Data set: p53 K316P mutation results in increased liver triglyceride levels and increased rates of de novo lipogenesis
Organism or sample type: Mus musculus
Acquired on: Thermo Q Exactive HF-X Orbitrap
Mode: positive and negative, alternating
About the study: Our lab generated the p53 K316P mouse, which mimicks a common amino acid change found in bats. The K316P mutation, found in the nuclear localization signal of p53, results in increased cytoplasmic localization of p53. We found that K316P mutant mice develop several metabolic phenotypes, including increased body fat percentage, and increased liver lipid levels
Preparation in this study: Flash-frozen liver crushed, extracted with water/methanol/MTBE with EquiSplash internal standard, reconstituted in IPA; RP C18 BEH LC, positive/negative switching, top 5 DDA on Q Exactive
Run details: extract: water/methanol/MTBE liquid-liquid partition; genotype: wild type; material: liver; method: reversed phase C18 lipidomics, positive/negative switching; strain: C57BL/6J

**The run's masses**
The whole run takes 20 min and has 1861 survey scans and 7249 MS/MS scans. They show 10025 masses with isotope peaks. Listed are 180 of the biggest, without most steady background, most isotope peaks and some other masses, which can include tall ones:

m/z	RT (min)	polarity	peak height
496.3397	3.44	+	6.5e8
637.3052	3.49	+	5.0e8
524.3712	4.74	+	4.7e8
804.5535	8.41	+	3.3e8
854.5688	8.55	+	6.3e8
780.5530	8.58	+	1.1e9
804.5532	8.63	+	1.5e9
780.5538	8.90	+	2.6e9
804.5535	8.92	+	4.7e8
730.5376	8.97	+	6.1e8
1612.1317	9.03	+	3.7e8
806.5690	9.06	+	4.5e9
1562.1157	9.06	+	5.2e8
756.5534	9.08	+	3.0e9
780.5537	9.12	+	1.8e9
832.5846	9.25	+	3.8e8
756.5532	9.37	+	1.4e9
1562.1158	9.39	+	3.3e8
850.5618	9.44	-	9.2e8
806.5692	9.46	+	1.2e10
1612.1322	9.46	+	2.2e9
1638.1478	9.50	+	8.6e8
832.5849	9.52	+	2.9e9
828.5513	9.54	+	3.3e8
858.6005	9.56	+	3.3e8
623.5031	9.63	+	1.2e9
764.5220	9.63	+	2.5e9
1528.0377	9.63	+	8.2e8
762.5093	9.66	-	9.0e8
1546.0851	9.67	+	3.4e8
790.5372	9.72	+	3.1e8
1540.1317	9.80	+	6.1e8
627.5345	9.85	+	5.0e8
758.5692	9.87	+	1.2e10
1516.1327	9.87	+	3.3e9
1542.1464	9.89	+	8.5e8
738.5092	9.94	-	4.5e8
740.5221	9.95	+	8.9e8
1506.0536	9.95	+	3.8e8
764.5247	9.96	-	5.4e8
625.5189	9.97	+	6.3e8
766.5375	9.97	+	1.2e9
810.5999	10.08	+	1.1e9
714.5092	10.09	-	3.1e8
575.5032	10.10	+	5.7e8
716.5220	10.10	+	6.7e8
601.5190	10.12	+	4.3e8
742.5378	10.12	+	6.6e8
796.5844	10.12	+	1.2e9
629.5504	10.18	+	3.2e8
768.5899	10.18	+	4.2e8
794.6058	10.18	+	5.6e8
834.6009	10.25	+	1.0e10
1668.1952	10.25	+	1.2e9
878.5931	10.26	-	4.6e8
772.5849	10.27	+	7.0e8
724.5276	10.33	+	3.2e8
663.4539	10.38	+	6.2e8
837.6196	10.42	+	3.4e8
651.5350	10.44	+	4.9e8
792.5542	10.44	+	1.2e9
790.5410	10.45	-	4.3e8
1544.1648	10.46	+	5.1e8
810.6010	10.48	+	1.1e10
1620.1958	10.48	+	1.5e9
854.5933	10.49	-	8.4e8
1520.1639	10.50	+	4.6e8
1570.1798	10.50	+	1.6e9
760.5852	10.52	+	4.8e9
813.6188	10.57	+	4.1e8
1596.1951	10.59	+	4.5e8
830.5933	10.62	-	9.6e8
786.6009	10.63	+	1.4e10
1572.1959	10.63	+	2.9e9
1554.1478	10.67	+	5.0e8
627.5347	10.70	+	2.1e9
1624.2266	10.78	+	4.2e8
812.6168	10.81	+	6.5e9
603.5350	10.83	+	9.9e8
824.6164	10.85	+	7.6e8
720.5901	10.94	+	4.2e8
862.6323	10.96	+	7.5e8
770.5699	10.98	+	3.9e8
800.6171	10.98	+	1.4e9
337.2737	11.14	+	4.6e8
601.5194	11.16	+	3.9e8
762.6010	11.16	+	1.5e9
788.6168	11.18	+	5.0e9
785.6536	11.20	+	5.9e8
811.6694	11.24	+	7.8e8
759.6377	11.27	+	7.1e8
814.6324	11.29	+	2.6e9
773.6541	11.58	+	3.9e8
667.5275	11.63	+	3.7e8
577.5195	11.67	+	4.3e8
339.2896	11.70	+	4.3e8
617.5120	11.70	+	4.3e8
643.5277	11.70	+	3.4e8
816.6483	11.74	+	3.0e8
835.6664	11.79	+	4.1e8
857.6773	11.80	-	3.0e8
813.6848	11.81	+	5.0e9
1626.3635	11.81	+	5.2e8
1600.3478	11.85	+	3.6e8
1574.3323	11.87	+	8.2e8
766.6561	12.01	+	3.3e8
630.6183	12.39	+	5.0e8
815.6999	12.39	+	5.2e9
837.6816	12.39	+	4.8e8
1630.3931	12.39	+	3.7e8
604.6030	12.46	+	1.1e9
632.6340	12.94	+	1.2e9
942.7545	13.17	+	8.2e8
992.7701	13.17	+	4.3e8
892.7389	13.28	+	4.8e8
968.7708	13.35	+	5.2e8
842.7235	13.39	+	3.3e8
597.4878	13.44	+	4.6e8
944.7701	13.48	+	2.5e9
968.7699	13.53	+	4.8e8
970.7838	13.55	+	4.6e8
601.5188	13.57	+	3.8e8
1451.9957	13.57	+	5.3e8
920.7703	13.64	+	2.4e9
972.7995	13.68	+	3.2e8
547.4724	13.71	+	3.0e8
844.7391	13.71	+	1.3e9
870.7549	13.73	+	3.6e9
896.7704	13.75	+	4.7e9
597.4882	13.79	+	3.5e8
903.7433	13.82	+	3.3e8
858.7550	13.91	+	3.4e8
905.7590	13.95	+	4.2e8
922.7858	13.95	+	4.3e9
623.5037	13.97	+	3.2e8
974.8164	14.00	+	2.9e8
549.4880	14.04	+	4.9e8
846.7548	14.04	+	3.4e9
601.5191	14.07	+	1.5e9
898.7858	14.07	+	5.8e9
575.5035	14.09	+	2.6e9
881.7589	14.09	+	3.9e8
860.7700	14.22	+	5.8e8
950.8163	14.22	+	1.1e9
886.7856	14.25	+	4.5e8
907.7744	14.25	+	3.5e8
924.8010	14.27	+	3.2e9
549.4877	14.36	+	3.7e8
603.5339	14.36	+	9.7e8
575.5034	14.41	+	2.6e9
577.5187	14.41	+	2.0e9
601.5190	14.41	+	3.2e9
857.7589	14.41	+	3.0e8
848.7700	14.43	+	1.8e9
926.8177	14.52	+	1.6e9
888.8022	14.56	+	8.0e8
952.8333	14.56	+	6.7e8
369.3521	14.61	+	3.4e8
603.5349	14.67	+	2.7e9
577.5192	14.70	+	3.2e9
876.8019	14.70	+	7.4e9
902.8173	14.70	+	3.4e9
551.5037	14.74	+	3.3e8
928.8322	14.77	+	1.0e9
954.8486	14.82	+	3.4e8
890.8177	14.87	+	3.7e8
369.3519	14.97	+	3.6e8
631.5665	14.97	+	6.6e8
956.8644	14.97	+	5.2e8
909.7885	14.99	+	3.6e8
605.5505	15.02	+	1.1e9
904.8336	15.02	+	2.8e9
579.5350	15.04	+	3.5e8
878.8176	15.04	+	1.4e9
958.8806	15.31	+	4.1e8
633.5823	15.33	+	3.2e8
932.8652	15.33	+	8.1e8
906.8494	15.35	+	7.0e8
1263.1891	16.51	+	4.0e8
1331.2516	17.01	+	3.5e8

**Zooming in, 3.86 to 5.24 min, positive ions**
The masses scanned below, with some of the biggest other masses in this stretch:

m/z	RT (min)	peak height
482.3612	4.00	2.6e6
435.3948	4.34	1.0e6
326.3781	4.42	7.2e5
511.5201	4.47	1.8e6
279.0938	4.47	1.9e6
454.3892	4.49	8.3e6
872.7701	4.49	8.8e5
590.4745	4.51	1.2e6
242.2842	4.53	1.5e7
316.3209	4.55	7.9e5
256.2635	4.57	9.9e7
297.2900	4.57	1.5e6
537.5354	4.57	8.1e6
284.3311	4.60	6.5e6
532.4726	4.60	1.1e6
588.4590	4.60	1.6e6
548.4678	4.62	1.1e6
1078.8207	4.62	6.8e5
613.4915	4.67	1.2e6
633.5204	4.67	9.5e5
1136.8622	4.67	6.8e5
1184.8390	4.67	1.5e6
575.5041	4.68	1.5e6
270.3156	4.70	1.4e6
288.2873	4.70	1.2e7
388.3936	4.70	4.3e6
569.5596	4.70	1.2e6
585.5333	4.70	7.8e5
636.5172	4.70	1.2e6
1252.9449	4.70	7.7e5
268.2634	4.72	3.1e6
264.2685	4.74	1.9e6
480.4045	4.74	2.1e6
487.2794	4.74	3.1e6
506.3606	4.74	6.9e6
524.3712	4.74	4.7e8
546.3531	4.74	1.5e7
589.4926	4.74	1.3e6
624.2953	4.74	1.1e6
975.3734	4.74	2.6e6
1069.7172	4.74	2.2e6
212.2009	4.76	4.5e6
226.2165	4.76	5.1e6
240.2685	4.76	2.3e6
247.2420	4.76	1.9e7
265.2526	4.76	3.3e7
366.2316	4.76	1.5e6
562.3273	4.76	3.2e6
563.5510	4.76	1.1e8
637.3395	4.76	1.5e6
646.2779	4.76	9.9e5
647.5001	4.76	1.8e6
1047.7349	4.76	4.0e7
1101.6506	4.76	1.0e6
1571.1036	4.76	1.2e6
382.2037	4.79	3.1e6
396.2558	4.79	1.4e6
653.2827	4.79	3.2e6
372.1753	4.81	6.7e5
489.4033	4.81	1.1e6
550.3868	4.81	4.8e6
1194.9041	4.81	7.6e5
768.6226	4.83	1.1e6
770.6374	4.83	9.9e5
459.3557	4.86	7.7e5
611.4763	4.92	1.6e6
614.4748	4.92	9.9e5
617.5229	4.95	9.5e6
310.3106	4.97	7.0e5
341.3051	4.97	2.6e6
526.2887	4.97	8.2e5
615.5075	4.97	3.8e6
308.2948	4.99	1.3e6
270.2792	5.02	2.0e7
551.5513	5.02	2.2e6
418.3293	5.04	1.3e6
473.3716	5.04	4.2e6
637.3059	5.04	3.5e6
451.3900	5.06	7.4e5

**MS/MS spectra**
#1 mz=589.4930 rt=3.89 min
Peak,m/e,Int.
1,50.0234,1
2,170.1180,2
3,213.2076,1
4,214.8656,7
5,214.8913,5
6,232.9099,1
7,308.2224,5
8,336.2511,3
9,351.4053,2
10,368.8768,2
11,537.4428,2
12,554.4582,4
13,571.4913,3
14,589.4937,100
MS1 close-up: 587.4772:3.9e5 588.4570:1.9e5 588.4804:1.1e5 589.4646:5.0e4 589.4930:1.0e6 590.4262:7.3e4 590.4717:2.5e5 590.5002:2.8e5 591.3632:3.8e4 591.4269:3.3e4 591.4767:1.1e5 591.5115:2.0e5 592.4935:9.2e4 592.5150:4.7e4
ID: Losses from the precursor: H2O + NH3 to 554.4582. By mass alone: 170.1180 C9H16NO2+. Formula: undetermined. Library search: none.

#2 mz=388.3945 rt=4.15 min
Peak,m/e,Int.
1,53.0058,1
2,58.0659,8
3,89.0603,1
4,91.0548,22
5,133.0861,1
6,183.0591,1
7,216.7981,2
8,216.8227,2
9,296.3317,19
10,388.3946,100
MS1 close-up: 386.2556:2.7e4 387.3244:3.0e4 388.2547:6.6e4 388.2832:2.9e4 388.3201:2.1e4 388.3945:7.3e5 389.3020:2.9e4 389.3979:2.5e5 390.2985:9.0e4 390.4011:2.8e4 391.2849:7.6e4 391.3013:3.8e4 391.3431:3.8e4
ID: N-Benzyldimethylstearyl ammonium, CCCCCCCCCCCCCCCCCC[N+](C)(C)Cc1ccccc1 or a close isomer (C27H50N, [M]+). Confidence 0.96. Likely class: Benzene and substituted derivatives.
Annotated peaks: 58.0659: C3H8N+ | 91.0548: C7H7+ | 296.3317: C20H42N+ loss of C7H8 | 388.3946: precursor

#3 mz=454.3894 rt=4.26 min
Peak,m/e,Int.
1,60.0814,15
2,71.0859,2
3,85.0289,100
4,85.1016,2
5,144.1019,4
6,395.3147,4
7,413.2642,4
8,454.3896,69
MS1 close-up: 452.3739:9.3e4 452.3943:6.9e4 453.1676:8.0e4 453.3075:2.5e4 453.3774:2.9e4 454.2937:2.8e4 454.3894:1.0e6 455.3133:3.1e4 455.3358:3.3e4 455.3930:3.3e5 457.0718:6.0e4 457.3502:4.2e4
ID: acylcarnitine; CAR 20:1; C27H51NO4; [M+H]+.
Annotated peaks: 60.0814: C3H10N+ | 85.0289: C4H5O2+ | 144.1019: C7H14NO2+ | 454.3896: precursor

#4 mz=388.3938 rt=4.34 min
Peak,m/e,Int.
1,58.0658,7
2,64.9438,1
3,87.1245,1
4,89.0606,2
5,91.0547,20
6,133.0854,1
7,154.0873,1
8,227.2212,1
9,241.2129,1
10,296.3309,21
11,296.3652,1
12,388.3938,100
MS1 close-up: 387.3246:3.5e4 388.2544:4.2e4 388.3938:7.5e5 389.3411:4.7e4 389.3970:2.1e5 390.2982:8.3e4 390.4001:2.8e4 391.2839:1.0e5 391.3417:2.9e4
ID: N-Benzyldimethylstearyl ammonium, CCCCCCCCCCCCCCCCCC[N+](C)(C)Cc1ccccc1 or a close isomer (C27H50N, [M]+). Confidence 0.95. Likely class: Benzene and substituted derivatives.
Annotated peaks: 58.0658: C3H8N+ | 91.0547: C7H7+ | 296.3309: C20H42N+ loss of C7H8 | 388.3938: precursor

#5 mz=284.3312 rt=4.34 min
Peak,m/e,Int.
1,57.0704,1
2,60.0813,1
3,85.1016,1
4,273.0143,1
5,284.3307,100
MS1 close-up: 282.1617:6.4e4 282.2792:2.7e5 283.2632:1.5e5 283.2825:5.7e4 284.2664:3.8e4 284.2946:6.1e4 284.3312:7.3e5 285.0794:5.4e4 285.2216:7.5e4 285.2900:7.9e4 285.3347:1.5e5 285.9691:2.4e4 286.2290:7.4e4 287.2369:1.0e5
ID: Ion formula C19H42N+; adduct and structure open. Confidence 1.00.
Annotated peaks: 57.0704: C4H9+ | 60.0813: C3H10N+ | 85.1016: C6H13+ | 284.3307: precursor

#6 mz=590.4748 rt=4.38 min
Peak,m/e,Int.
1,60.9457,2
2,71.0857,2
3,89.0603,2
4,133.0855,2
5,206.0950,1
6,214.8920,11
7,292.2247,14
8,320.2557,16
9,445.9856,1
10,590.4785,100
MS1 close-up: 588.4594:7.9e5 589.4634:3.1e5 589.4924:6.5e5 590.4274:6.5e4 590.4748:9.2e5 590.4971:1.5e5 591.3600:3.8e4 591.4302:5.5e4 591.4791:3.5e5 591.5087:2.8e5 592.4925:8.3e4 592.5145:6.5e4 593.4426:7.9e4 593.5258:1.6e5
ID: By mass alone: 89.0603 C4H9O2+, 71.0857 C5H11+. Formula: undetermined. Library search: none.

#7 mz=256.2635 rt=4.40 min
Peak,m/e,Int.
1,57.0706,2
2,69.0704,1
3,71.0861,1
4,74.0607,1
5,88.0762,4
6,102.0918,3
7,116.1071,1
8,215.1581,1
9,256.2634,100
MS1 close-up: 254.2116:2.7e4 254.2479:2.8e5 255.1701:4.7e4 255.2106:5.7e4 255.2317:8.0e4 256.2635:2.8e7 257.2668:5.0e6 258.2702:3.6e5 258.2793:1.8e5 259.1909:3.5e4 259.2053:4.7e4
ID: C16H33NO, seen as [M+H]+. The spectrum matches Palmitamide, C(C)CCCCCCCCCCCCCC(N)=O (MSI level 2). The spectrum does not place double bonds or branches. Class: Lipids and lipid-like molecules > Fatty Acyls.
Annotated peaks: 57.0706: C4H9+ | 69.0704: C5H9+ | 71.0861: C5H11+ | 74.0607: C3H8NO+ | 88.0762: C4H10NO+ | 102.0918: C5H12NO+ | 116.1071: C6H14NO+ | 256.2634: precursor

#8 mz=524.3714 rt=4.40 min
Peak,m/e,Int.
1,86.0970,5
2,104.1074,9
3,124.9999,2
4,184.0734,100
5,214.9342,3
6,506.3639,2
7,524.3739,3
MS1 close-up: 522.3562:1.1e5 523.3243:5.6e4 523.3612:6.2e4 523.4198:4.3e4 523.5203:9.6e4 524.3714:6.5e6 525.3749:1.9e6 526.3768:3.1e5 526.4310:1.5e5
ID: LPC 18:0, C26H54NO7P, [M+H]+; lysophosphatidylcholine by its class-specific fragments. Branching and the place of the chain on the backbone are not determined.
Annotated peaks: 86.0970: C5H12N+ | 104.1074: C5H14NO+ | 184.0734: C5H15NO4P+ | 524.3739: precursor

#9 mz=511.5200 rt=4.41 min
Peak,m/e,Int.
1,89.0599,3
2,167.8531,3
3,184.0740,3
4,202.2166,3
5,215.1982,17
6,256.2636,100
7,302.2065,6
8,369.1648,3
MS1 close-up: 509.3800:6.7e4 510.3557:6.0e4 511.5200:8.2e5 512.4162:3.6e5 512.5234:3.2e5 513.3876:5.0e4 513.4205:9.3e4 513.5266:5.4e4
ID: Ion formula C32H67N2O2+; adduct and structure open. Confidence 0.97.
Annotated peaks: 256.2636: C16H34NO+

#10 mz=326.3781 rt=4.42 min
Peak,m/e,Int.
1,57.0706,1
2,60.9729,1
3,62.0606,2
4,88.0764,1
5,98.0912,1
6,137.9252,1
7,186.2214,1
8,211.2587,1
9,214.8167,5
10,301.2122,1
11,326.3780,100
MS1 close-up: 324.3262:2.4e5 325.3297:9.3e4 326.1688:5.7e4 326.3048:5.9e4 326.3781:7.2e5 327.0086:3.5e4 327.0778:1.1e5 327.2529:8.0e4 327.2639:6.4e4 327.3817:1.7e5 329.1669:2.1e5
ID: Tentative composition C22H48N+.

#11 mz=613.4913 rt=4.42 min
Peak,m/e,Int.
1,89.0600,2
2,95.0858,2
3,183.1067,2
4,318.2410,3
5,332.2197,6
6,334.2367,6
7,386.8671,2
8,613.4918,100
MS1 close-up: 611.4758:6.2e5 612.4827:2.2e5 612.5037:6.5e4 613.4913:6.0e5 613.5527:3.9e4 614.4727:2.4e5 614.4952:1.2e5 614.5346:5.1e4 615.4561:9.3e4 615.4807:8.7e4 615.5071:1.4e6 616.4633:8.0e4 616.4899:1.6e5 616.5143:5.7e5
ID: Tentative composition C36H66N2NaO4+. Another ion of the same compound would help confirm this. Confidence 0.60.
Annotated peaks: 95.0858: C7H11+ | 318.2410: C18H33NNaO2+ | 332.2197: C18H31NNaO3+ | 334.2367: C18H33NNaO3+ | 613.4918: precursor

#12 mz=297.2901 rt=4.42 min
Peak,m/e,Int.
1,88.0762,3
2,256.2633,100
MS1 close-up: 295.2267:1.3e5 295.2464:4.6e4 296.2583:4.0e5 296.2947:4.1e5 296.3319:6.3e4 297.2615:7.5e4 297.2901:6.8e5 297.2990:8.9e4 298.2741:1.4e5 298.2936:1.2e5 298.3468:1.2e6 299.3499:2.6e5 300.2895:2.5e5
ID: Tentative composition C18H37N2O+. Confidence 0.77.
Annotated peaks: 256.2633: C16H34NO+ loss of C2H3N

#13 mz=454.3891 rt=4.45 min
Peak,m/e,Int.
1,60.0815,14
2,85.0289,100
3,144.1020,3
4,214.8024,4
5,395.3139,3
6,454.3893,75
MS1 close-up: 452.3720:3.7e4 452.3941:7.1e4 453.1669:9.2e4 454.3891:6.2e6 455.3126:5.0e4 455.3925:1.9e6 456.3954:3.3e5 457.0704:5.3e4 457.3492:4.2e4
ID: Level 3: C27H51NO4 | [M+H]+ | CAR 20:1 or isomer. Class: acylcarnitine.
Annotated peaks: 85.0289: C4H5O2+ | 144.1020: C7H14NO2+ | 454.3893: precursor

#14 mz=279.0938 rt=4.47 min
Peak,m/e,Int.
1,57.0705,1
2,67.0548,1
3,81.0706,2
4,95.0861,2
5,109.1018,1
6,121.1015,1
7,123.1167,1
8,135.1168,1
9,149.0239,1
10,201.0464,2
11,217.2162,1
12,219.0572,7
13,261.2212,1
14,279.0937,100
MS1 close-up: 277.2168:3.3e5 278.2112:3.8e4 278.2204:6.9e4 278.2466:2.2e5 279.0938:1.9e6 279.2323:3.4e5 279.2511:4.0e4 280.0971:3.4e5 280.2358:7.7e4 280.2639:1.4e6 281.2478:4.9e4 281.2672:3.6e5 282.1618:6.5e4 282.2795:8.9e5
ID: Ion formula C18H16OP+; adduct and structure open.

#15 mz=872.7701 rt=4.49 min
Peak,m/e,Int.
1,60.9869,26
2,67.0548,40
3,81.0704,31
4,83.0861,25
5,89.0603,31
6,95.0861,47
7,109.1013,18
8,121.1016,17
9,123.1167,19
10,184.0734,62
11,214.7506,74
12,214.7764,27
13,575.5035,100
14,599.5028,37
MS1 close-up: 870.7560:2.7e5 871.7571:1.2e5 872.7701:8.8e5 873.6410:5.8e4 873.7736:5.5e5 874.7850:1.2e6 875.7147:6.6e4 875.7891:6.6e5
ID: Level 3: TG 52:4 | C55H98O6 | [M+NH4]+. Only the total of carbons and double bonds is known.
Annotated peaks: 67.0548: C5H7+ | 81.0704: C6H9+ | 83.0861: C6H11+ | 95.0861: C7H11+ | 109.1013: C8H13+ | 121.1016: C9H13+ | 123.1167: C9H15+ | 575.5035: C37H67O4+ | 599.5028: C39H67O4+

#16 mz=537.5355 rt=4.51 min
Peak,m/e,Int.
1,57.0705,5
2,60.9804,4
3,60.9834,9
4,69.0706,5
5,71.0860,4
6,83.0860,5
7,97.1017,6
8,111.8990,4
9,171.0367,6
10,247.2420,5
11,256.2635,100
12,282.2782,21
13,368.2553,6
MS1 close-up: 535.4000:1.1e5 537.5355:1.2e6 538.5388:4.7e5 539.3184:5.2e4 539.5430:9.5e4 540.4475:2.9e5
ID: C34H69N2O2+; most likely C34H68N2O2 as [M+H]+. No structure assigned. Confidence 0.93. Likely class: Fatty Acyls.
Annotated peaks: 57.0705: C4H9+ | 69.0706: C5H9+ | 71.0860: C5H11+ | 83.0860: C6H11+ | 97.1017: C7H13+ | 247.2420: C18H31+ | 256.2635: C16H34NO+
Structure candidates for C34H68N2O2 [M+H]+, most likely first: 0.16 N-[1-(hexadecanoylamino)ethyl]hexadecanamide, CCCCCCCCCCCCCCCC(=O)NC(C)NC(=O)CCCCCCCCCCCCCCC | 0.84 not listed

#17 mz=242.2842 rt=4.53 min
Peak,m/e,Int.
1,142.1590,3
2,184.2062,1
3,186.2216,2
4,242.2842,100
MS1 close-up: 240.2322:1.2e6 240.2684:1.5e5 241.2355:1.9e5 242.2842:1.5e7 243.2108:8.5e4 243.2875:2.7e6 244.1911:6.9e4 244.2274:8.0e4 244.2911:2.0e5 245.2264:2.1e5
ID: [M]+ of C16H36N; probably Tetrabutylammonium, CCCC[N+](CCCC)(CCCC)CCCC or a near isomer. Confidence 0.88.
Annotated peaks: 142.1590: C9H20N+ | 184.2062: C12H26N+ loss of C4H10 | 186.2216: C12H28N+ loss of C4H8 | 242.2842: precursor
Structure candidates for C16H36N [M]+, most likely first: 0.48 Tetrabutylammonium, CCCC[N+](CCCC)(CCCC)CCCC | 0.52 not listed

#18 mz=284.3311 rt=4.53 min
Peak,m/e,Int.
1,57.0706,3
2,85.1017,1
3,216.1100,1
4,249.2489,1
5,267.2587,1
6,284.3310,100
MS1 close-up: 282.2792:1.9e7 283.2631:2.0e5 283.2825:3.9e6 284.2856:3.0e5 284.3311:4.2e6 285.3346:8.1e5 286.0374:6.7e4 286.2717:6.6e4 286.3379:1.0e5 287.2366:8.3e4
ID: Ion formula C19H42N+; adduct and structure open. Confidence 0.98. Likely class: Organonitrogen compounds.
Annotated peaks: 57.0706: C4H9+ | 85.1017: C6H13+ | 284.3310: precursor
Structure candidates, most likely first: 0.07 N-Methyloctadecylamine, CCCCCCCCCCCCCCCCCCNC as [M+H]+ | 0.05 cetrimonium, CCCCCCCCCCCCCCCC[N+](C)(C)C as [M]+ | 0.04 nonadecan-1-amine, CCCCCCCCCCCCCCCCCCCN as [M+H]+ | 0.84 not listed

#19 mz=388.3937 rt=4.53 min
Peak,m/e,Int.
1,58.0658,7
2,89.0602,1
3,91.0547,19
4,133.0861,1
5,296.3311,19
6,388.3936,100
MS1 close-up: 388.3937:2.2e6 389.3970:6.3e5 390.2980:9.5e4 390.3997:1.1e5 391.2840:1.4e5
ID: Ion formula C27H50N+; adduct and structure open. Confidence 1.00. Likely class: Benzene and substituted derivatives.
Annotated peaks: 58.0658: C3H8N+ | 91.0547: C7H7+ | 296.3311: C20H42N+ loss of C7H8 | 388.3936: precursor

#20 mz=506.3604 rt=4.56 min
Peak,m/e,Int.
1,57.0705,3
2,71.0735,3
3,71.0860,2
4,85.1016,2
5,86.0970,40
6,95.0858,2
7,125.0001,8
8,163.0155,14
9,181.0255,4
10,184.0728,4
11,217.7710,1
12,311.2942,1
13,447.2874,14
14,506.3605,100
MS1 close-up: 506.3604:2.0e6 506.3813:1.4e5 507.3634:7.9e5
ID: Appears at about the same time as scan 8, and together they fit one molecule, C26H54NO7P, as [M+H]+ there and [M+H-H2O]+ here. The ion is then C26H53NO6P+.
Annotated peaks: 57.0705: C4H9+ | 71.0860: C5H11+ | 85.1016: C6H13+ | 86.0970: C5H12N+ | 95.0858: C7H11+ | 125.0001: C2H6O4P+ | 163.0155: C5H8O4P+ | 447.2874: C23H44O6P+ loss of C3H9N | 506.3605: precursor

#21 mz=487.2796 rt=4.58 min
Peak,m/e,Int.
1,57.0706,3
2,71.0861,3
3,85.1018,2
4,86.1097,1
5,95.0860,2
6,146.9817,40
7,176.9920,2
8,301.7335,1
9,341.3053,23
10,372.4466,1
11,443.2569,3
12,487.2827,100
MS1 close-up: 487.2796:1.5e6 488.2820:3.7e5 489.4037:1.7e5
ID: C23H45NaO7P+; most likely C23H45O7P as [M+Na]+. No structure assigned. Confidence 0.89. Likely class: Glycerophospholipids.
Annotated peaks: 57.0706: C4H9+ | 71.0861: C5H11+ | 95.0860: C7H11+ | 146.9817: C2H5NaO4P+ | 176.9920: C3H7NaO5P+ | 341.3053: C21H41O3+ | 487.2827: precursor
Structure candidates for C23H45O7P [M+Na]+, most likely first: 0.19 CCCCCCCCCCCCCCCCCC(=O)OCC(O)COP1(=O)OCCO1 (in silico) | 0.81 not listed

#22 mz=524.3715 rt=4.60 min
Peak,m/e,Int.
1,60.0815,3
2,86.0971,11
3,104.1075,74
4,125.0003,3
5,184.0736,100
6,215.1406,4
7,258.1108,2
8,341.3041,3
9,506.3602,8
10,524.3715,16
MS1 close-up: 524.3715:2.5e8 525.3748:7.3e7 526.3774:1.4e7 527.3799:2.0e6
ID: lysophosphatidylcholine; LPC 18:0; C26H54NO7P; [M+H]+.
Annotated peaks: 86.0971: C5H12N+ | 104.1075: C5H14NO+ | 184.0736: C5H15NO4P+ | 506.3602: C26H53NO6P+ loss of H2O | 524.3715: precursor

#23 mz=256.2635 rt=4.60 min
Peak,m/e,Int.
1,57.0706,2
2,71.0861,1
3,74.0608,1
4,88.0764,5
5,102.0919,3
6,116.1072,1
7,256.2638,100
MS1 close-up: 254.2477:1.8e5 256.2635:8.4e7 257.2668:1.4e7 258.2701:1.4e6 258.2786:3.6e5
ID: Neutral formula C16H33NO ([M+H]+); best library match Palmitamide, SMILES CCCCCCCCCCCCCCCC(N)=O. In shorthand, FA 16:0 amide. Chain isomers are possible. Compound class: Fatty Acyls.
Annotated peaks: 57.0706: C4H9+ | 71.0861: C5H11+ | 74.0608: C3H8NO+ | 88.0764: C4H10NO+ | 102.0919: C5H12NO+ | 116.1072: C6H14NO+ | 256.2638: precursor

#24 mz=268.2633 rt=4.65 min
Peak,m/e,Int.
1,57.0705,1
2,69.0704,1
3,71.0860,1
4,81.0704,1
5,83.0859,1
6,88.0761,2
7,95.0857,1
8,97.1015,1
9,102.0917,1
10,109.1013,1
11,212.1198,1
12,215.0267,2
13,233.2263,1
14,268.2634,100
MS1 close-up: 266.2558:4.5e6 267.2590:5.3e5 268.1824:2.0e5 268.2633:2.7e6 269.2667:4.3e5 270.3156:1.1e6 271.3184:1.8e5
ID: Ion formula C17H34NO+; adduct and structure open. A better scan would help confirm this. Confidence 0.95.
Annotated peaks: 57.0705: C4H9+ | 69.0704: C5H9+ | 71.0860: C5H11+ | 81.0704: C6H9+ | 83.0859: C6H11+ | 88.0761: C4H10NO+ | 95.0857: C7H11+ | 97.1015: C7H13+ | 102.0917: C5H12NO+ | 109.1013: C8H13+ | 233.2263: C17H29+ loss of H2O + NH3 | 268.2634: precursor
Structure candidates for C17H33NO [M+H]+, most likely first: 0.43 azacyclooctadecan-2-one, O=C1CCCCCCCCCCCCCCCCN1 | 0.57 not listed

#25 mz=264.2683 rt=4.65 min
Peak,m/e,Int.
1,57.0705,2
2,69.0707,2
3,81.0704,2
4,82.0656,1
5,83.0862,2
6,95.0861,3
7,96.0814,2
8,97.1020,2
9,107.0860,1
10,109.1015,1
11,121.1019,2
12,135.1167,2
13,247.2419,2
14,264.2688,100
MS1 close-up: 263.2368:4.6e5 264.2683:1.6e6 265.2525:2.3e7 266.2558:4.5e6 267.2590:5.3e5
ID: Tentatively the lipid FA 18:1 amide (C18H35NO, [M+H-H2O]+). Confidence 0.51.
Annotated peaks: 57.0705: C4H9+ | 69.0707: C5H9+ | 81.0704: C6H9+ | 82.0656: C5H8N+ | 83.0862: C6H11+ | 95.0861: C7H11+ | 96.0814: C6H10N+ | 97.1020: C7H13+ | 107.0860: C8H11+ | 109.1015: C8H13+ | 121.1019: C9H13+ | 135.1167: C10H15+ | 247.2419: C18H31+ loss of NH3 | 264.2688: precursor

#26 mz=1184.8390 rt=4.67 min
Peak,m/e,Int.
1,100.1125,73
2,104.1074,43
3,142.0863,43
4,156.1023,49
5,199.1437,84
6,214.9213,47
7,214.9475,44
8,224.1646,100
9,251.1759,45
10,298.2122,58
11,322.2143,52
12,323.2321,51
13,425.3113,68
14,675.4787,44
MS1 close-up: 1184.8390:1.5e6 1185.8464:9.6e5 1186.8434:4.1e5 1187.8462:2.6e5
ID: Ion formula C62H110N11O11+; adduct and structure open. Confidence 0.92.
Annotated peaks: 100.1125: C6H14N+ | 104.1074: C5H14NO+ | 142.0863: C7H12NO2+ | 156.1023: C8H14NO2+ | 224.1646: C13H22NO2+ | 251.1759: C14H23N2O2+ | 322.2143: C17H28N3O3+ | 323.2321: C14H27N8O+

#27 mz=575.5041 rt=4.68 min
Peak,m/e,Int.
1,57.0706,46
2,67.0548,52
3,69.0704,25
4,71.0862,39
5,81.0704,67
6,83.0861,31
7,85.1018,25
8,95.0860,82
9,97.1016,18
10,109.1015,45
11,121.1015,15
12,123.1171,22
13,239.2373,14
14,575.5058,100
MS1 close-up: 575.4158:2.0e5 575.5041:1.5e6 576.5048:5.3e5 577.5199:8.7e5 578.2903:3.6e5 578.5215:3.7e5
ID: Ion formula C37H67O4+; adduct and structure open. Confidence 1.00. Likely class: Glycerolipids.
Annotated peaks: 57.0706: C4H9+ | 67.0548: C5H7+ | 69.0704: C5H9+ | 71.0862: C5H11+ | 81.0704: C6H9+ | 83.0861: C6H11+ | 85.1018: C6H13+ | 95.0860: C7H11+ | 97.1016: C7H13+ | 109.1015: C8H13+ | 121.1015: C9H13+ | 123.1171: C9H15+ | 239.2373: C16H31O+ | 575.5058: precursor

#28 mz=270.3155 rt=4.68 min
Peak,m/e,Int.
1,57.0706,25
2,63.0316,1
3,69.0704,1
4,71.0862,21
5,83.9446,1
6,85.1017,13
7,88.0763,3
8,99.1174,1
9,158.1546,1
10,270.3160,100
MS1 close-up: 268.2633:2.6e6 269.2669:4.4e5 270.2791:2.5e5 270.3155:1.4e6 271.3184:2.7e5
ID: Ion formula C18H40N+; adduct and structure open. Confidence 1.00. Likely class: Organonitrogen compounds.
Annotated peaks: 57.0706: C4H9+ | 71.0862: C5H11+ | 85.1017: C6H13+ | 270.3160: precursor

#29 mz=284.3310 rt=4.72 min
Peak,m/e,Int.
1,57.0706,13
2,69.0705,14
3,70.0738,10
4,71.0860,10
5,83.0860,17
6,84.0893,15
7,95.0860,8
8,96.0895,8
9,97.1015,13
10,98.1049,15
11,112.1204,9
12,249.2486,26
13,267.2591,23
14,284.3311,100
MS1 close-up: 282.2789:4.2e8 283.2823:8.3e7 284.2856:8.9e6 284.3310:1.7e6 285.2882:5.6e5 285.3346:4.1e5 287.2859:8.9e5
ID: Ion formula C19H42N+; adduct and structure open. A better scan would help confirm this. The spectrum may be mixed.

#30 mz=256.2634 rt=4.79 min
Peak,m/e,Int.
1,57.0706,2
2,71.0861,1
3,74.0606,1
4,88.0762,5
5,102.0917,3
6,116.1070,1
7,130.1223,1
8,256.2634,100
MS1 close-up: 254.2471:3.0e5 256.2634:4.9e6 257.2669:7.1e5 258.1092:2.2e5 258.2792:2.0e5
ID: Neutral formula C16H33NO ([M+H]+); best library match Palmitamide, SMILES CCCCCCCCCCCCCCCC(N)=O. In shorthand, FA 16:0 amide. The spectrum does not place double bonds or branches.
Annotated peaks: 57.0706: C4H9+ | 71.0861: C5H11+ | 74.0606: C3H8NO+ | 88.0762: C4H10NO+ | 102.0917: C5H12NO+ | 116.1070: C6H14NO+ | 130.1223: C7H16NO+ | 256.2634: precursor

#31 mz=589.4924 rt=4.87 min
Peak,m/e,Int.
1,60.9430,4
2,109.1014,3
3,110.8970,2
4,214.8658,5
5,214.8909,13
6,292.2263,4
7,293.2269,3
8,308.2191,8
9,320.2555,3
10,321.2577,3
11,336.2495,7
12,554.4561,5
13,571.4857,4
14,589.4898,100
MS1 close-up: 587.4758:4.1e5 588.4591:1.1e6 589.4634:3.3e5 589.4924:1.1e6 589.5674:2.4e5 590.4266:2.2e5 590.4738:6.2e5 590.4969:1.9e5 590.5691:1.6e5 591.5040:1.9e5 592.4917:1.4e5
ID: Losses from the precursor: H2O + NH3 to 554.4561. By mass alone: 109.1014 C8H13+. Formula: undetermined. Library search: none.

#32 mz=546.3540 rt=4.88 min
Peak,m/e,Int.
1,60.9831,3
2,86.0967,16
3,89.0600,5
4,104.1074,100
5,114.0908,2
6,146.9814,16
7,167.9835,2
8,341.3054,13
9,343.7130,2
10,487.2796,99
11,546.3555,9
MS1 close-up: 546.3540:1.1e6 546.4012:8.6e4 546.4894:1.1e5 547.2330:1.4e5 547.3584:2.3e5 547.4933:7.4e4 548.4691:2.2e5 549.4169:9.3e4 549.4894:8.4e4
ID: This mass peaks at the same time as that of scan 8, and the two masses fit one molecule, C26H54NO7P, as [M+H]+ there and [M+Na]+ here. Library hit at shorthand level: LPC 18:0 | C26H54NO7P | [M+Na]+. Compound class: lysophosphatidylcholine.
Annotated peaks: 86.0967: C5H12N+ | 104.1074: C5H14NO+ | 146.9814: C2H5NaO4P+ | 341.3054: C21H41O3+ | 487.2796: C23H45NaO7P+ loss of C3H9N | 546.3555: precursor

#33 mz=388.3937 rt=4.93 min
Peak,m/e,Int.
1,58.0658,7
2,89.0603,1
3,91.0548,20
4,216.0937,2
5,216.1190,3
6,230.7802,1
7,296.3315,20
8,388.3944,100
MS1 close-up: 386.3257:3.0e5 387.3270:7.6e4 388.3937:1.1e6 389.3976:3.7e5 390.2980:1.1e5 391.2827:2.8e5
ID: Ion formula C27H50N+; adduct and structure open. Confidence 1.00. Likely class: Benzene and substituted derivatives.
Annotated peaks: 58.0658: C3H8N+ | 91.0548: C7H7+ | 296.3315: C20H42N+ loss of C7H8 | 388.3944: precursor

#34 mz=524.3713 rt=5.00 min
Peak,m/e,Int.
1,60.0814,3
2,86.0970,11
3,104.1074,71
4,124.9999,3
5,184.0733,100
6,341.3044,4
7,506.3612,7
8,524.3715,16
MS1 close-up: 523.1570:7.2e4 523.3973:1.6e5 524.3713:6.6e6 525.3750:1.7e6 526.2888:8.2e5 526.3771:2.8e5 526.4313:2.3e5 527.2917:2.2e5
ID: [M+H]+ of LPC 18:0, C26H54NO7P (rule-based lipid annotation). Branching and the place of the chain on the backbone are not determined.
Annotated peaks: 86.0970: C5H12N+ | 104.1074: C5H14NO+ | 184.0733: C5H15NO4P+ | 506.3612: C26H53NO6P+ loss of H2O | 524.3715: precursor

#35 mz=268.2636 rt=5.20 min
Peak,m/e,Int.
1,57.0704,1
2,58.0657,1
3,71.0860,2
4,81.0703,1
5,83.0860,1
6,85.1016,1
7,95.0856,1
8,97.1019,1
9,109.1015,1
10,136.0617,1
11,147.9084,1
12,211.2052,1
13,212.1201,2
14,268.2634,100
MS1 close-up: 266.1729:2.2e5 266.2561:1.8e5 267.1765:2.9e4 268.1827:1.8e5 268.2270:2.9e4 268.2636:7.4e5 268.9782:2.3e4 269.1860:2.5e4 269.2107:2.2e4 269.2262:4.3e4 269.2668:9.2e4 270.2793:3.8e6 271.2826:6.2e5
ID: Ion formula C17H34NO+; adduct and structure open. Confidence 1.00.
Annotated peaks: 57.0704: C4H9+ | 58.0657: C3H8N+ | 71.0860: C5H11+ | 81.0703: C6H9+ | 83.0860: C6H11+ | 85.1016: C6H13+ | 95.0856: C7H11+ | 97.1019: C7H13+ | 109.1015: C8H13+ | 268.2634: precursor

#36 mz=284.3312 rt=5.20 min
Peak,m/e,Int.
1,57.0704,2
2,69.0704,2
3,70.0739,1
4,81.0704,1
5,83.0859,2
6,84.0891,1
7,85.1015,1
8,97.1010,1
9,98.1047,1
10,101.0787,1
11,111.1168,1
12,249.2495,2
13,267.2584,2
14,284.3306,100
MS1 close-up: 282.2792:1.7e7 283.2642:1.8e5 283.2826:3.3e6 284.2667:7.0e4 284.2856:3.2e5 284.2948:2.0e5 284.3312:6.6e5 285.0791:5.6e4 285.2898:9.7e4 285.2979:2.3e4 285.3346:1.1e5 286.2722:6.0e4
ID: Tentative composition C19H42N+. This spectrum alone may not be enough to confirm it.

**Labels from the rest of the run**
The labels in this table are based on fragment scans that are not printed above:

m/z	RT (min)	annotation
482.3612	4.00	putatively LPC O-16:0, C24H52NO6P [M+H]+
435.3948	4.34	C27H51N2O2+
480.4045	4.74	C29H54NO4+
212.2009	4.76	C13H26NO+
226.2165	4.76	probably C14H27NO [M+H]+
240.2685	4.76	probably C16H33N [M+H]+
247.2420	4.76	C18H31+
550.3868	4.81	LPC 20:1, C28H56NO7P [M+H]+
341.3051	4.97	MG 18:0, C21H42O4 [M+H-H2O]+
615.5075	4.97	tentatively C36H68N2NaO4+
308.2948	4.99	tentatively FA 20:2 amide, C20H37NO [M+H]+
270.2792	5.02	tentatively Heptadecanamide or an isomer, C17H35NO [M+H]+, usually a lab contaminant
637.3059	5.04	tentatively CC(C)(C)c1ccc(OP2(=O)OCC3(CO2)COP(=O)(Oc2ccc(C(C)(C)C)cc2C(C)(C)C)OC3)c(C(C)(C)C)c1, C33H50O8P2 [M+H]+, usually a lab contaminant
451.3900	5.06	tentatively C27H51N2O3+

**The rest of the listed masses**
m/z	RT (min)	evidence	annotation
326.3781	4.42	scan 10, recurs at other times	tentatively C22H48N+ (perhaps background, or a peak's tail)
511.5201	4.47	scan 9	C32H67N2O2+
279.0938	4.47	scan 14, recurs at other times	probably C18H16OP+ (perhaps background, or a peak's tail)
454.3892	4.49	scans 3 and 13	CAR 20:1, C27H51NO4 [M+H]+
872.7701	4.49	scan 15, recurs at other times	TG 52:4, C55H98O6 [M+NH4]+ (perhaps background, or a peak's tail)
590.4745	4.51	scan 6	unassigned
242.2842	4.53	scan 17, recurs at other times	likely Tetrabutylammonium or an isomer, C16H36N [M]+, usually a lab contaminant (perhaps background, or a peak's tail)
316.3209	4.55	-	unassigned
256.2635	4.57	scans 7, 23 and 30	putatively Palmitamide or an isomer, C16H33NO [M+H]+, usually a lab contaminant
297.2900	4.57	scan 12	tentatively C18H37N2O+
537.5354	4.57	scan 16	probably C34H68N2O2 [M+H]+
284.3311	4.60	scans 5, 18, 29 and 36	C19H42N+
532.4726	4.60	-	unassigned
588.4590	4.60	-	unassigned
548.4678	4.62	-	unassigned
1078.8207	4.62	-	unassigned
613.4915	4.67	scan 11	tentatively C36H66N2NaO4+
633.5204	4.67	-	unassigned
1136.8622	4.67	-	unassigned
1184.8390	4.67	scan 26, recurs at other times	C62H110N11O11+ (perhaps background, or a peak's tail)
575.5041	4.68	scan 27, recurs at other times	C37H67O4+ (perhaps background, or a peak's tail)
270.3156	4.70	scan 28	C18H40N+
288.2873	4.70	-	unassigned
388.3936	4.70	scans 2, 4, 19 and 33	N-Benzyldimethylstearyl ammonium or an isomer, C27H50N [M]+, usually a lab contaminant
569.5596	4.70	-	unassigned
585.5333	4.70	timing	probably [2M+Na]+ of the molecule that gives 264.2685 (tentatively FA 18:1 amide), usually a lab contaminant
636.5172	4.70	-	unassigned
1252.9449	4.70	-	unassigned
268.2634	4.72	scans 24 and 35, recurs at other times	probably C17H34NO+ (perhaps background, or a peak's tail)
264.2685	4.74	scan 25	tentatively FA 18:1 amide, C18H35NO [M+H-H2O]+, usually a lab contaminant
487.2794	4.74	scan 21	probably C23H45O7P [M+Na]+
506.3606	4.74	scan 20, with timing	probably [M+H-H2O]+ of the molecule that gives 524.3712 (LPC 18:0)
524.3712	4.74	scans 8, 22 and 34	LPC 18:0, C26H54NO7P [M+H]+
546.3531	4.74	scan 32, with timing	probably [M+Na]+ of the molecule that gives 524.3712 (LPC 18:0)
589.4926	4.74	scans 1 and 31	unassigned
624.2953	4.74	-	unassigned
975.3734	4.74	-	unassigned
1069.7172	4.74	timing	probably [2M+Na]+ of the molecule that gives 524.3712 (LPC 18:0)
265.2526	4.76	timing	probably [M+H-NH3]+ of the molecule that gives 264.2685 (tentatively FA 18:1 amide), usually a lab contaminant
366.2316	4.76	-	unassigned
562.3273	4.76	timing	probably [M+K]+ of the molecule that gives 524.3712 (LPC 18:0)
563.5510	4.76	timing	probably [2M+H]+ of the molecule that gives 264.2685 (tentatively FA 18:1 amide), usually a lab contaminant
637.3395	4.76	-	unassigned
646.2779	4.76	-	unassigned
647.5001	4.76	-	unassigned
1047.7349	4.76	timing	probably [2M+H]+ of the molecule that gives 524.3712 (LPC 18:0)
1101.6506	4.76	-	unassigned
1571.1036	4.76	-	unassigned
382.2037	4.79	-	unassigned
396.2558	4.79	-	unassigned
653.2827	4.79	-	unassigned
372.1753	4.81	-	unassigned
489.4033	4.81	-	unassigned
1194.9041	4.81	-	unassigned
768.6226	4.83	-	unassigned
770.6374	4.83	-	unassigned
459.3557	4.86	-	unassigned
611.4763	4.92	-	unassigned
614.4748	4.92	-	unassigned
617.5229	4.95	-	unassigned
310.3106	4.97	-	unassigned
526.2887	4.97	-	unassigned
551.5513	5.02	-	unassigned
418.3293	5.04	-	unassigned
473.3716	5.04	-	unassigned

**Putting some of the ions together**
- At 4.74 min, 6 masses probably come from one molecule, LPC 18:0 (C26H54NO7P): 524.3712 [M+H]+, 546.3531 [M+Na]+, 562.3273 [M+K]+, 506.3606 [M+H-H2O]+, 1047.7349 [2M+H]+ and 1069.7172 [2M+Na]+.
- At 4.74 min, 4 masses probably come from one molecule, tentatively FA 18:1 amide (C18H35NO), usually a lab contaminant: 264.2685 [M+H-H2O]+, 563.5510 [2M+H]+, 585.5333 [2M+Na]+ and 265.2526 [M+H-NH3]+.